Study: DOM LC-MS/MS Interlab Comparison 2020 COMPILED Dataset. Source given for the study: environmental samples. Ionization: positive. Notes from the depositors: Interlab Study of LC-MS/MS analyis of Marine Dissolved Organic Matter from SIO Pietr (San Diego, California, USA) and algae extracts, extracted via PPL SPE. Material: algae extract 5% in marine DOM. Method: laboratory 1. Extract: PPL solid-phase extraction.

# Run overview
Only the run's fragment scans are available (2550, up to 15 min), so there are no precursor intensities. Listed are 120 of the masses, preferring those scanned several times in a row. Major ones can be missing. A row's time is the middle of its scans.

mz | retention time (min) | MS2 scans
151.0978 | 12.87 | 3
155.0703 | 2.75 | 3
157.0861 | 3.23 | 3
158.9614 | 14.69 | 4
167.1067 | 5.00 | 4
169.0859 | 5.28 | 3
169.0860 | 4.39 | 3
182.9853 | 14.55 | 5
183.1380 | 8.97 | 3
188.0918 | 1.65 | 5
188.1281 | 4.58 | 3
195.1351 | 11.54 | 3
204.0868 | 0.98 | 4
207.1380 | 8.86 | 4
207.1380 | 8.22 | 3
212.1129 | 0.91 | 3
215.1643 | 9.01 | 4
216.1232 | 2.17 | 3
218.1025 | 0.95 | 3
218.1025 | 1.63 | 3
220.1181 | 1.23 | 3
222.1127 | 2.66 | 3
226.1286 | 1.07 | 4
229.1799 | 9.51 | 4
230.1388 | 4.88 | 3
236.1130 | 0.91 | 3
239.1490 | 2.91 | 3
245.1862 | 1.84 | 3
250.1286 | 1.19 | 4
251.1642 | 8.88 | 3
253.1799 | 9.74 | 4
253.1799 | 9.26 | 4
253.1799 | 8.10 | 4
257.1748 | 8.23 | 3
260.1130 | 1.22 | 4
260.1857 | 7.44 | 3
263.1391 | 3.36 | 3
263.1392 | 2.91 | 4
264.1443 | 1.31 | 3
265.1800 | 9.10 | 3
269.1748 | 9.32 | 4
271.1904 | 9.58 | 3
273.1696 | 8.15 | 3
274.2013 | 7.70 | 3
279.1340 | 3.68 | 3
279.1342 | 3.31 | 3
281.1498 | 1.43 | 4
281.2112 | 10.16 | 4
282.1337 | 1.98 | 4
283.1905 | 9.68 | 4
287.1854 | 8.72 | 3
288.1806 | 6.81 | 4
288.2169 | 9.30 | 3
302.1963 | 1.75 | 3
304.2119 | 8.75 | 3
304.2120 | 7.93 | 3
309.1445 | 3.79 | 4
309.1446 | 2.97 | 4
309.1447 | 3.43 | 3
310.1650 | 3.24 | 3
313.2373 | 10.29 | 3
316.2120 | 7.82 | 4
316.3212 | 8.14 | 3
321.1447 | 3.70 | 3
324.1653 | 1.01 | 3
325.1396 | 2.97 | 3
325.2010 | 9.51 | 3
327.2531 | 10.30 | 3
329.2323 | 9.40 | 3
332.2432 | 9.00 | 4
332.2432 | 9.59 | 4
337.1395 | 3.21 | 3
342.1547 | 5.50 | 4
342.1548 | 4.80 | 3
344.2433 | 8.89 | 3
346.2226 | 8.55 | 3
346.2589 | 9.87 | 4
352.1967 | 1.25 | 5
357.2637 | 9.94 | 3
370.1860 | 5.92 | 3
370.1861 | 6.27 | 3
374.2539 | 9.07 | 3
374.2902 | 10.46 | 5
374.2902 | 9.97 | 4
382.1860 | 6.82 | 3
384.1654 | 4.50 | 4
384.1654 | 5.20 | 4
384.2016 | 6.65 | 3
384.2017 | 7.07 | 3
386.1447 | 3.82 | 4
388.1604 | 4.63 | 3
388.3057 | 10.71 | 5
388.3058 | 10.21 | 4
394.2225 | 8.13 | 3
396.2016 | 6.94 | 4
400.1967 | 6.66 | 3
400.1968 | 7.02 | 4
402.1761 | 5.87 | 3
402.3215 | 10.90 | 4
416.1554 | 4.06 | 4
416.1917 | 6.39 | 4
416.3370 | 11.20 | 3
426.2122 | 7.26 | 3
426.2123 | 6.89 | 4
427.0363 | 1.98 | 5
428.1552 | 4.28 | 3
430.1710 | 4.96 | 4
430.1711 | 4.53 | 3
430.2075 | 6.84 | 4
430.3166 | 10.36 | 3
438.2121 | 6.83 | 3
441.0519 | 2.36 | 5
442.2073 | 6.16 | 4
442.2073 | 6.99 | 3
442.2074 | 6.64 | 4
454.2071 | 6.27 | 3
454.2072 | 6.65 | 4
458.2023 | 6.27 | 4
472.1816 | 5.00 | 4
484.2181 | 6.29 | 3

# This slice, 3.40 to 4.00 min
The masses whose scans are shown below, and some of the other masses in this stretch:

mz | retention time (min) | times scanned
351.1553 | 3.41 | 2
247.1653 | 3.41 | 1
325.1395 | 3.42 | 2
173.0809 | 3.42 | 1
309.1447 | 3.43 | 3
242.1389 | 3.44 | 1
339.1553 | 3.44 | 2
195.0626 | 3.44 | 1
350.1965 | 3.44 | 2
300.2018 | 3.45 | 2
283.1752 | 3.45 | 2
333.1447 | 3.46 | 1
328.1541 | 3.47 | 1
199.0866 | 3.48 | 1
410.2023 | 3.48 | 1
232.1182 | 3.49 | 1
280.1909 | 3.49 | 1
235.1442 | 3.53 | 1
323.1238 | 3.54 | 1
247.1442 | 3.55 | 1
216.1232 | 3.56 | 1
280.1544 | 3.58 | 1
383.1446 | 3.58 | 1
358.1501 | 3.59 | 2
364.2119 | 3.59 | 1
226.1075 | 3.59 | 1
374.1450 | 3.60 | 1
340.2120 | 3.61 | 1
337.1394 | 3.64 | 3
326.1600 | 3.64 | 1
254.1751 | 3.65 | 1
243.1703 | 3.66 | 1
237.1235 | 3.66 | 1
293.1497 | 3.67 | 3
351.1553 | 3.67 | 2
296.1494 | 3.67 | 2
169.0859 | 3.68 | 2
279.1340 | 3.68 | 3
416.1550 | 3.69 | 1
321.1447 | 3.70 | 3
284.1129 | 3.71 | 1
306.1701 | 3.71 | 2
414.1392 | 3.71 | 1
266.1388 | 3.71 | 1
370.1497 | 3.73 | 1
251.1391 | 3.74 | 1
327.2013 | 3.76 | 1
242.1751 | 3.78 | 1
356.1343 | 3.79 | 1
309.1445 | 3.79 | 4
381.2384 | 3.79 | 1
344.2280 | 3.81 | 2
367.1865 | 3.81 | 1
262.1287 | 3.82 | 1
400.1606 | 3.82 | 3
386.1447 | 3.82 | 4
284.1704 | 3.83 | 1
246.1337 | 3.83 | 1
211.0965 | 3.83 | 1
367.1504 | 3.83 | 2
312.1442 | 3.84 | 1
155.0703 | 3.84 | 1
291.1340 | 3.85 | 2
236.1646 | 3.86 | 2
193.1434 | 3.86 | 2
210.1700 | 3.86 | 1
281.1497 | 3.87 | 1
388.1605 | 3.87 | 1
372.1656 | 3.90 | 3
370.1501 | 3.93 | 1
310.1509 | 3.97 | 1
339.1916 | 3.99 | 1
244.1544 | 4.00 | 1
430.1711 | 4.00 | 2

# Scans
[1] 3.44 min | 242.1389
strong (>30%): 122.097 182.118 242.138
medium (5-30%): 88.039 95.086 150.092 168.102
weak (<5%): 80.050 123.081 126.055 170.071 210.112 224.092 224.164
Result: [M+H]+ of C12H19NO4; best candidate, uncertain: C=C(C)C1CNC(C(=O)OC)C1CC(=O)OC. Class: Carboxylic acids and derivatives.
Assigned peaks: 80.050 C5H6N+; 88.039 C3H6NO2+; 95.086 C7H11+; 122.097 C8H12N+; 126.055 C6H8NO2+; 150.092 C9H12NO+ loss of C3H8O3; 168.102 C9H14NO2+ loss of C3H6O2; 182.118 C10H16NO2+ loss of C2H4O2; 242.138 C12H20NO4+ precursor
Possible structures for C12H19NO4 [M+H]+ (probability): C=C(C)C1CNC(C(=O)OC)C1CC(=O)OC, p=63%; not listed, p=37%

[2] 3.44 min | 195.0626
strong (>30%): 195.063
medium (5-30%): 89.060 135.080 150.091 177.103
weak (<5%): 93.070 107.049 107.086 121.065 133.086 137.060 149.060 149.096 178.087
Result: C8H12NaO4+; most likely C8H12O4 as [M+Na]+. No structure assigned.

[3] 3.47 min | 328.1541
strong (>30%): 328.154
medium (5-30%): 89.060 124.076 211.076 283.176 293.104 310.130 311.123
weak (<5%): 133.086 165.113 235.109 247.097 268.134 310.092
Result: Tentative composition C19H22NO4+.

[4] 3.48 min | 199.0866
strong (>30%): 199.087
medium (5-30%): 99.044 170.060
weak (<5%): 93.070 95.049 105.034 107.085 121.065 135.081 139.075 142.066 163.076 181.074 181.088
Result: C12H11N2O+; most likely C12H10N2O as [M+H]+. No structure assigned.

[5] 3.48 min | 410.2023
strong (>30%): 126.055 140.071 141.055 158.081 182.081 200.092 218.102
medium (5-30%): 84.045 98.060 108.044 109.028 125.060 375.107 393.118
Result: Tentative formulas, best first: C17H32NO10+ 0.82. If C17H32NO10+: assigned product ions: 218.102 C9H16NO5+, 200.092 C9H14NO4+, 182.081 C9H12NO3+, 158.081 C7H12NO3+, 141.055 C7H9O3+, 125.060 C7H9O2+, 109.028 C6H5O2+.

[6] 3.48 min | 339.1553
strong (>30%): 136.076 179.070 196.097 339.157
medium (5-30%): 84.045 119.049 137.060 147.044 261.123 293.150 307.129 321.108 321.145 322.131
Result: Tentatively COC(=O)C(N)CCC(=O)NC(Cc1ccc(O)cc1)C(=O)OC or a related isomer (C16H22N2O6, [M+H]+). Class: Carboxylic acids and derivatives.
Assigned peaks: 84.045 C4H6NO+; 119.049 C8H7O+; 136.076 C8H10NO+; 137.060 C8H9O2+; 147.044 C9H7O2+; 179.070 C10H11O3+; 196.097 C10H14NO3+; 261.123 C14H17N2O3+ loss of C2H6O3; 293.150 C15H21N2O4+ loss of CH2O2; 307.129 C15H19N2O5+ loss of CH4O; 321.145 C16H21N2O5+ loss of H2O; 339.157 C16H23N2O6+ precursor
Possible structures for C16H22N2O6 [M+H]+ (probability): COC(=O)C(N)CCC(=O)NC(Cc1ccc(O)cc1)C(=O)OC, p=27%; not listed, p=73%

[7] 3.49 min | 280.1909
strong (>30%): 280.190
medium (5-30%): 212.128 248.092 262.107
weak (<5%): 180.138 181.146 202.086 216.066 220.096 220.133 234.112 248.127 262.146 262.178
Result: Tentative composition C16H26NO3+.

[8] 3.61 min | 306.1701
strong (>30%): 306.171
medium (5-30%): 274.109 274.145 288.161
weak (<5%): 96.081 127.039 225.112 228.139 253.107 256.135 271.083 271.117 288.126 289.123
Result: Composition C17H24NO4+; not identified further.
Assigned peaks: 96.081 C6H10N+; 127.039 C6H7O3+; 225.112 C12H17O4+ loss of C5H7N; 228.139 C15H18NO+ loss of C2H6O3; 274.145 C16H20NO3+ loss of CH4O; 306.171 C17H24NO4+ precursor

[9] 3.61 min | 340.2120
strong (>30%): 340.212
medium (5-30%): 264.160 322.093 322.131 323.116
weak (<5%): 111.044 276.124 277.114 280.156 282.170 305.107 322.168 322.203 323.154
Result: Precursor loses H2O to 322.203. By mass alone: 111.044 C6H7O2+.

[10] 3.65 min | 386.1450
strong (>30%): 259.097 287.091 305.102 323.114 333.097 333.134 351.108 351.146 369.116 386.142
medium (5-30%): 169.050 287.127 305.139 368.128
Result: C17H24NO9+; most likely C17H20O9 as [M+NH4]+. No structure assigned.
Assigned peaks: 169.050 C8H9O4+; 259.097 C15H15O4+; 287.091 C16H15O5+; 305.102 C16H17O6+; 333.097 C17H17O7+ loss of 2 H2O + NH3; 351.108 C17H19O8+ loss of H2O + NH3; 386.142 C17H24NO9+ precursor

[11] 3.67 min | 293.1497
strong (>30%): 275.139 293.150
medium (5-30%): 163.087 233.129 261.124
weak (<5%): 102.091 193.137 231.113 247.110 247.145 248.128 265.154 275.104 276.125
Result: Composition C15H21N2O4+; not identified further.
Assigned peaks: 102.091 C5H12NO+; 163.087 C9H11N2O+; 231.113 C13H15N2O2+ loss of C2H6O2; 233.129 C13H17N2O2+ loss of C2H4O2; 247.145 C14H19N2O2+ loss of CH2O2; 248.128 C14H18NO3+ loss of CH3NO; 261.124 C14H17N2O3+ loss of CH4O; 265.154 C14H21N2O3+ loss of CO; 275.139 C15H19N2O3+ loss of H2O; 293.150 C15H21N2O4+ precursor

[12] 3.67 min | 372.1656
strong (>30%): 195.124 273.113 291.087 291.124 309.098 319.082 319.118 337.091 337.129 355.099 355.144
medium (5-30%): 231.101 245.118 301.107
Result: Composition C17H26NO8+; not identified further.
Assigned peaks: 231.101 C14H15O3+; 245.118 C15H17O3+; 273.113 C16H17O4+; 291.087 C15H15O6+; 291.124 C16H19O5+; 301.107 C17H17O5+; 309.098 C15H17O7+; 319.118 C17H19O6+ loss of 2 H2O + NH3; 337.129 C17H21O7+ loss of H2O + NH3

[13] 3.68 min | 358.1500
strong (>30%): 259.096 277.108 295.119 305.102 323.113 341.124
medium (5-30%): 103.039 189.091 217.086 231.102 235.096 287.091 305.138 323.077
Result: Composition C16H24NO8+; not identified further.
Assigned peaks: 103.039 C4H7O3+; 189.091 C12H13O2+; 217.086 C13H13O3+; 231.102 C14H15O3+; 235.096 C13H15O4+; 259.096 C15H15O4+; 277.108 C15H17O5+; 287.091 C16H15O5+; 305.102 C16H17O6+ loss of 2 H2O + NH3; 323.113 C16H19O7+ loss of H2O + NH3; 341.124 C16H21O8+ loss of NH3

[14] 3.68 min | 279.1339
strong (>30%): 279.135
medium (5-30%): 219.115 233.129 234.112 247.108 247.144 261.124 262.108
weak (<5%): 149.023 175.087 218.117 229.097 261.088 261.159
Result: Composition C14H19N2O4+; not identified further.
Assigned peaks: 149.023 C8H5O3+; 175.087 C10H11N2O+; 218.117 C13H16NO2+ loss of CH3NO2; 229.097 C13H13N2O2+; 233.129 C13H17N2O2+ loss of CH2O2; 234.112 C13H16NO3+ loss of CH3NO; 247.108 C13H15N2O3+ loss of CH4O; 261.124 C14H17N2O3+ loss of H2O; 262.108 C14H16NO4+ loss of NH3; 279.135 C14H19N2O4+ precursor

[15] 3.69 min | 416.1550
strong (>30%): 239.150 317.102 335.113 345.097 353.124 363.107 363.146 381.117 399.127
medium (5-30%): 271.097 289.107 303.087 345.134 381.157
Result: C18H26NO10+; most likely C18H22O10 as [M+NH4]+. No structure assigned.
Assigned peaks: 271.097 C16H15O4+; 289.107 C16H17O5+; 303.087 C16H15O6+; 317.102 C17H17O6+; 335.113 C17H19O7+; 345.097 C18H17O7+; 353.124 C17H21O8+ loss of CH5NO2; 381.117 C18H21O9+ loss of H2O + NH3

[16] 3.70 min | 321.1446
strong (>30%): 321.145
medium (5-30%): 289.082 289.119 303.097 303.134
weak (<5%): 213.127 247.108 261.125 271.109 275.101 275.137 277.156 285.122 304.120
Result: Composition C16H21N2O5+; not identified further.
Assigned peaks: 213.127 C15H17O+; 247.108 C13H15N2O3+ loss of C3H6O2; 277.156 C15H21N2O3+ loss of CO2; 289.119 C15H17N2O4+ loss of CH4O; 303.134 C16H19N2O4+ loss of H2O; 321.145 C16H21N2O5+ precursor

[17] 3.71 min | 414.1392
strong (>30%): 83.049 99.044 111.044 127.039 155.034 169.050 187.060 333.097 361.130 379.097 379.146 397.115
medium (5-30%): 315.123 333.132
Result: C18H24NO10+; most likely C18H20O10 as [M+NH4]+. No structure assigned.
Assigned peaks: 83.049 C5H7O+; 99.044 C5H7O2+; 111.044 C6H7O2+; 127.039 C6H7O3+; 155.034 C7H7O4+; 169.050 C8H9O4+; 187.060 C8H11O5+; 333.097 C17H17O7+

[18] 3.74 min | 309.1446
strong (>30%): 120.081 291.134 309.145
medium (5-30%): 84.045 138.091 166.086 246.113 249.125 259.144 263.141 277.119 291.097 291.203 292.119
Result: C15H21N2O5+; most likely C15H20N2O5 as [M+H]+. No structure assigned. Class: Carboxylic acids and derivatives.
Assigned peaks: 84.045 C4H6NO+; 120.081 C8H10N+; 138.091 C8H12NO+; 166.086 C9H12NO2+; 246.113 C14H16NO3+ loss of CH5NO2; 277.119 C14H17N2O4+ loss of CH4O; 291.134 C15H19N2O4+ loss of H2O; 292.119 C15H18NO5+ loss of NH3; 309.145 C15H21N2O5+ precursor

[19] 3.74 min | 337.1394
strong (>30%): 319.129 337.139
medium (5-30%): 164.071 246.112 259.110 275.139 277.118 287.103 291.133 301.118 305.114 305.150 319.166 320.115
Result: Composition C16H21N2O6+; not identified further.
Assigned peaks: 164.071 C9H10NO2+; 275.139 C15H19N2O3+ loss of CH2O3; 277.118 C14H17N2O4+ loss of C2H4O2; 287.103 C15H15N2O4+; 301.118 C16H17N2O4+ loss of 2 H2O; 305.114 C15H17N2O5+ loss of CH4O; 319.129 C16H19N2O5+ loss of H2O; 337.139 C16H21N2O6+ precursor

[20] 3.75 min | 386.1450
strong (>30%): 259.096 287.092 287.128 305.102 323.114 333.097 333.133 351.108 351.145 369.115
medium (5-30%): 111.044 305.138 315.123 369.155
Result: C17H24NO9+; most likely C17H20O9 as [M+NH4]+. No structure assigned.
Assigned peaks: 111.044 C6H7O2+; 259.096 C15H15O4+; 287.092 C16H15O5+; 305.102 C16H17O6+; 323.114 C16H19O7+ loss of CH5NO2; 333.097 C17H17O7+ loss of 2 H2O + NH3; 351.108 C17H19O8+ loss of H2O + NH3

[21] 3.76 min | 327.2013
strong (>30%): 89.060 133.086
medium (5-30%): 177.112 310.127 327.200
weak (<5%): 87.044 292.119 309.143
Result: Tentatively heptaethylene glycol, OCCOCCOCCOCCOCCOCCOCCO or a related isomer (C14H30O8, [M+H]+).
Assigned peaks: 89.060 C4H9O2+; 133.086 C6H13O3+; 177.112 C8H17O4+; 327.200 C14H31O8+ precursor
Possible structures for C14H30O8 [M+H]+ (probability): heptaethylene glycol, OCCOCCOCCOCCOCCOCCOCCO, p=14%; not listed, p=86%

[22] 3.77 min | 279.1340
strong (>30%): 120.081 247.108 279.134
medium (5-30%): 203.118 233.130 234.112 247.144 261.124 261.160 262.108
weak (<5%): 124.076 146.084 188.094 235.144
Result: Composition C14H19N2O4+; not identified further.
Assigned peaks: 120.081 C8H10N+; 124.076 C7H10NO+; 203.118 C12H15N2O+ loss of C2H4O3; 235.144 C13H19N2O2+ loss of CO2; 247.108 C13H15N2O3+ loss of CH4O; 261.124 C14H17N2O3+ loss of H2O; 262.108 C14H16NO4+ loss of NH3; 279.134 C14H19N2O4+ precursor

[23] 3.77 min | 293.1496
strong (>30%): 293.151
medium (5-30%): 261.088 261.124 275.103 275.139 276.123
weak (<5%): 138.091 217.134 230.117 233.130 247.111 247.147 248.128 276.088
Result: Composition C15H21N2O4+; not identified further.
Assigned peaks: 138.091 C8H12NO+; 217.134 C13H17N2O+ loss of C2H4O3; 230.117 C14H16NO2+ loss of CH5NO2; 248.128 C14H18NO3+ loss of CH3NO; 261.124 C14H17N2O3+ loss of CH4O; 275.139 C15H19N2O3+ loss of H2O; 276.123 C15H18NO4+ loss of NH3; 293.151 C15H21N2O4+ precursor

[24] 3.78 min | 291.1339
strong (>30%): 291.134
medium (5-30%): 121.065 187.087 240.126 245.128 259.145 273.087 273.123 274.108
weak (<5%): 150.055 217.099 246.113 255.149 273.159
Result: Composition C15H19N2O4+; not identified further.
Assigned peaks: 121.065 C8H9O+; 150.055 C8H8NO2+; 187.087 C11H11N2O+; 245.128 C14H17N2O2+ loss of CH2O2; 246.113 C14H16NO3+ loss of CH3NO; 273.123 C15H17N2O3+ loss of H2O; 274.108 C15H16NO4+ loss of NH3; 291.134 C15H19N2O4+ precursor

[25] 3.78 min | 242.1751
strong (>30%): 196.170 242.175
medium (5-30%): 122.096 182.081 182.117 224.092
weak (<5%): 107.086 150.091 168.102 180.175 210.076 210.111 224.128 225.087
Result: C13H24NO3+; most likely C13H23NO3 as [M+H]+. No structure assigned.
Assigned peaks: 107.086 C8H11+; 122.096 C8H12N+; 168.102 C9H14NO2+ loss of C4H10O; 180.175 C12H22N+ loss of CH2O3; 182.117 C10H16NO2+ loss of C3H8O; 196.170 C12H22NO+ loss of CH2O2; 242.175 C13H24NO3+ precursor

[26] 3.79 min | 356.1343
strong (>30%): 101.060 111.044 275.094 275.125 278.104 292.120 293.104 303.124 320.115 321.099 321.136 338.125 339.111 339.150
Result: Tentative composition C16H22NO8+. Another ion of the same compound would help confirm this.

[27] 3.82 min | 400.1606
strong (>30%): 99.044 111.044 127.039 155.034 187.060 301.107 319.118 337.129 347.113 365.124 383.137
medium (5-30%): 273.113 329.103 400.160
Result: C18H26NO9+; most likely C18H22O9 as [M+NH4]+. No structure assigned.
Assigned peaks: 99.044 C5H7O2+; 111.044 C6H7O2+; 127.039 C6H7O3+; 155.034 C7H7O4+; 187.060 C8H11O5+; 301.107 C17H17O5+; 319.118 C17H19O6+; 329.103 C18H17O6+; 337.129 C17H21O7+ loss of CH5NO2; 347.113 C18H19O7+ loss of 2 H2O + NH3; 365.124 C18H21O8+ loss of H2O + NH3; 400.160 C18H26NO9+ precursor

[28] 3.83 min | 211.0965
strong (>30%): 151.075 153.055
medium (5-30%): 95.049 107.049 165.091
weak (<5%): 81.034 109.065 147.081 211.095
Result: Composition C11H15O4+; not identified further.
Assigned peaks: 95.049 C6H7O+; 107.049 C7H7O+; 151.075 C9H11O2+ loss of C2H4O2; 153.055 C8H9O3+ loss of C3H6O; 165.091 C10H13O2+ loss of CH2O2; 211.095 C11H15O4+ precursor

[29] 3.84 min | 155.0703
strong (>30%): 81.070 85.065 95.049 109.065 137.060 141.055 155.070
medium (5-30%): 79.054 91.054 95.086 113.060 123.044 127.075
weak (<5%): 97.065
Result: Composition C8H11O3+; not identified further. May be an in-source fragment.
Assigned peaks: 79.054 C6H7+ loss of C2H4O3; 81.070 C6H9+ loss of C2H2O3; 85.065 C5H9O+ loss of C3H2O2; 91.054 C7H7+ loss of CH2O2 + H2O; 95.049 C6H7O+ loss of C2H4O2; 97.065 C6H9O+ loss of C2H2O2; 109.065 C7H9O+ loss of CH2O2; 113.060 C6H9O2+ loss of C2H2O; 123.044 C7H7O2+ loss of CH4O; 127.075 C7H11O2+ loss of CO; 137.060 C8H9O2+ loss of H2O; 141.055 C7H9O3+ loss of CH2; 155.070 C8H11O3+ precursor

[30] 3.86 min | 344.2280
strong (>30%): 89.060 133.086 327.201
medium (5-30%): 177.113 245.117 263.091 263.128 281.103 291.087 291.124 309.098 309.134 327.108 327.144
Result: Comes out with scan 21, and the two masses fit one molecule, C14H30O8, as [M+H]+ there and [M+NH4]+ here. Likely heptaethylene glycol, OCCOCCOCCOCCOCCOCCOCCO or a close isomer (C14H30O8, [M+NH4]+).
Assigned peaks: 89.060 C4H9O2+; 133.086 C6H13O3+; 177.113 C8H17O4+; 327.201 C14H31O8+ loss of NH3
Possible structures for C14H30O8 [M+NH4]+ (probability): heptaethylene glycol, OCCOCCOCCOCCOCCOCCOCCO, p=14%; not listed, p=86%

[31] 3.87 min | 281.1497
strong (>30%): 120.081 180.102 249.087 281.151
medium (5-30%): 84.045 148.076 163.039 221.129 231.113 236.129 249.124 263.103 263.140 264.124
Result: C14H21N2O4+; most likely C14H20N2O4 as [M+H]+. No structure assigned. Class: Carboxylic acids and derivatives.
Assigned peaks: 84.045 C4H6NO+; 120.081 C8H10N+; 148.076 C9H10NO+; 163.039 C9H7O3+; 180.102 C10H14NO2+; 221.129 C12H17N2O2+ loss of C2H4O2; 231.113 C13H15N2O2+; 236.129 C13H18NO3+ loss of CH3NO; 249.124 C13H17N2O3+ loss of CH4O; 263.140 C14H19N2O3+ loss of H2O; 264.124 C14H18NO4+ loss of NH3; 281.151 C14H21N2O4+ precursor
Possible structures for C14H20N2O4 [M+H]+ (probability): COC(=O)C(Cc1ccccc1)NC(=O)C(N)C(C)O (in silico), p=17%; not listed, p=83%

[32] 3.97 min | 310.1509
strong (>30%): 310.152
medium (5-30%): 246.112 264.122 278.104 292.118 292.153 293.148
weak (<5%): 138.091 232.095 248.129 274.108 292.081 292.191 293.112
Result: By mass alone: 138.091 C8H12NO+.

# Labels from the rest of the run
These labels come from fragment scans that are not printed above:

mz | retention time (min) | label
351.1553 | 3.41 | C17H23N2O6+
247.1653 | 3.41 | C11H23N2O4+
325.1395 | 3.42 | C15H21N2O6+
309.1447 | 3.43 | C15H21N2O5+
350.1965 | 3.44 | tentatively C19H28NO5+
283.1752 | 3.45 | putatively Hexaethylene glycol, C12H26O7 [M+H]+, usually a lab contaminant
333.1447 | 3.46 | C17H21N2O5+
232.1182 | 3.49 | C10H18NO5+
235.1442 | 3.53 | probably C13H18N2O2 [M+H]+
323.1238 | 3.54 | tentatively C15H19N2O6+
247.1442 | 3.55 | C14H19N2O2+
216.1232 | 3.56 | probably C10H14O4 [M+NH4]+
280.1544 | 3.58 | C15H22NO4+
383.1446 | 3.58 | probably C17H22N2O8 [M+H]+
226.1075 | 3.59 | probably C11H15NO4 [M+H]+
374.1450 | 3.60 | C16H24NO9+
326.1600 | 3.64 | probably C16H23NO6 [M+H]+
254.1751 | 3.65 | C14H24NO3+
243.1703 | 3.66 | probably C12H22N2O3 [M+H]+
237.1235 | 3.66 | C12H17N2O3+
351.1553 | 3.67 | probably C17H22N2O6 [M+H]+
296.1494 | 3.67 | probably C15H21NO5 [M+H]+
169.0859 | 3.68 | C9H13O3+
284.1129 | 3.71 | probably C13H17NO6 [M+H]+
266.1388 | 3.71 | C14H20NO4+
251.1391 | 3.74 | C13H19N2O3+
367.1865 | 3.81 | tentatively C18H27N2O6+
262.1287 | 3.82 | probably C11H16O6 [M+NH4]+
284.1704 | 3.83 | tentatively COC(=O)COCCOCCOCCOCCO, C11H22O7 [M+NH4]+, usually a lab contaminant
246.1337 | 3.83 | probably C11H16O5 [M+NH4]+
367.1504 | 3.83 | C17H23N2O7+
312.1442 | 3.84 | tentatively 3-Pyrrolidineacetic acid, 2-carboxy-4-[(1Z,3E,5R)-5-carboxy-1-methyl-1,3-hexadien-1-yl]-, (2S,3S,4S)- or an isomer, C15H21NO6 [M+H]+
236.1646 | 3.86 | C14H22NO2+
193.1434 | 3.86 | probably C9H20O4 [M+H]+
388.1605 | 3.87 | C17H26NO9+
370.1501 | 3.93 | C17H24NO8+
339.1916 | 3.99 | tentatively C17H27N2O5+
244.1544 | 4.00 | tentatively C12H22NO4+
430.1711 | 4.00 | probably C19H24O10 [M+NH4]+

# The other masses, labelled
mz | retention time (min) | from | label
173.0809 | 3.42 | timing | probably [M+H]+ of the molecule that gives 195.0626 (C8H12O4)
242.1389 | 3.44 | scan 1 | tentatively C=C(C)C1CNC(C(=O)OC)C1CC(=O)OC, C12H19NO4 [M+H]+
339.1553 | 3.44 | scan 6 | tentatively COC(=O)C(N)CCC(=O)NC(Cc1ccc(O)cc1)C(=O)OC or an isomer, C16H22N2O6 [M+H]+
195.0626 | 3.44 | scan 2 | probably C8H12O4 [M+Na]+
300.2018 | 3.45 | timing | probably [M+NH4]+ of the molecule that gives 283.1752 (putatively Hexaethylene glycol), usually a lab contaminant
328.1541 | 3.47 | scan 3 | tentatively C19H22NO4+
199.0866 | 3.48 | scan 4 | probably C12H10N2O [M+H]+
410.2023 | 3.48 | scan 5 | not assigned
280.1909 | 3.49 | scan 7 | tentatively C16H26NO3+
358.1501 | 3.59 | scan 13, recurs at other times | C16H24NO8+ (perhaps background, or a peak's tail)
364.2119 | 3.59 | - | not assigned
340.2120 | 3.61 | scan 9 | not assigned
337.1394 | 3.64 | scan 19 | C16H21N2O6+
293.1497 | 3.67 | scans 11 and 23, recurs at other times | C15H21N2O4+ (perhaps background, or a peak's tail)
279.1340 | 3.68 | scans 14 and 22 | C14H19N2O4+
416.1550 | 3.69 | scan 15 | probably C18H22O10 [M+NH4]+
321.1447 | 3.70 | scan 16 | C16H21N2O5+
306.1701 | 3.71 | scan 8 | C17H24NO4+
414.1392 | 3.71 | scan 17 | probably C18H20O10 [M+NH4]+
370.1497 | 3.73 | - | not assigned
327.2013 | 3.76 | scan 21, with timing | probably [M+H]+ of the molecule that gives 344.2280 (likely heptaethylene glycol or an isomer), usually a lab contaminant
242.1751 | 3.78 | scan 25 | probably C13H23NO3 [M+H]+
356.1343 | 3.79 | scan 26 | tentatively C16H22NO8+
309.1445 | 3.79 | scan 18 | probably C15H20N2O5 [M+H]+
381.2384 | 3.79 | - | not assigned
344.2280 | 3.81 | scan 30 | likely heptaethylene glycol or an isomer, C14H30O8 [M+NH4]+, usually a lab contaminant
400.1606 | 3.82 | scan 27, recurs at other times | probably C18H22O9 [M+NH4]+ (perhaps background, or a peak's tail)
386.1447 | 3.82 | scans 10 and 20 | probably C17H20O9 [M+NH4]+
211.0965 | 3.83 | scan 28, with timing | probably [M+H-H2O]+ of the molecule that gives 246.1337 (C11H16O5)
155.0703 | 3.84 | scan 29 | C8H11O3+
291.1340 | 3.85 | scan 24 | C15H19N2O4+
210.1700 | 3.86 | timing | probably [M+NH4]+ of the molecule that gives 193.1434 (C9H20O4)
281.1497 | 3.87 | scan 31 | probably C14H20N2O4 [M+H]+
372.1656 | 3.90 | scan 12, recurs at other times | C17H26NO8+ (perhaps background, or a peak's tail)
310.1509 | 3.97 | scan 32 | not assigned

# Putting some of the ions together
- At 3.44 min, 2 masses probably come from one molecule, C8H12O4: 195.0626 [M+Na]+ and 173.0809 [M+H]+.
- At 3.45 min, 2 masses probably come from one molecule, putatively Hexaethylene glycol (C12H26O7), usually a lab contaminant: 283.1752 [M+H]+ and 300.2018 [M+NH4]+.
- At 3.81 min, 2 masses probably come from one molecule, likely heptaethylene glycol or an isomer (C14H30O8), usually a lab contaminant: 344.2280 [M+NH4]+ and 327.2013 [M+H]+.
- At 3.83 min, 2 masses probably come from one molecule, C11H16O5: 246.1337 [M+NH4]+ and 211.0965 [M+H-H2O]+.
- At 3.86 min, 2 masses probably come from one molecule, C9H20O4: 193.1434 [M+H]+ and 210.1700 [M+NH4]+.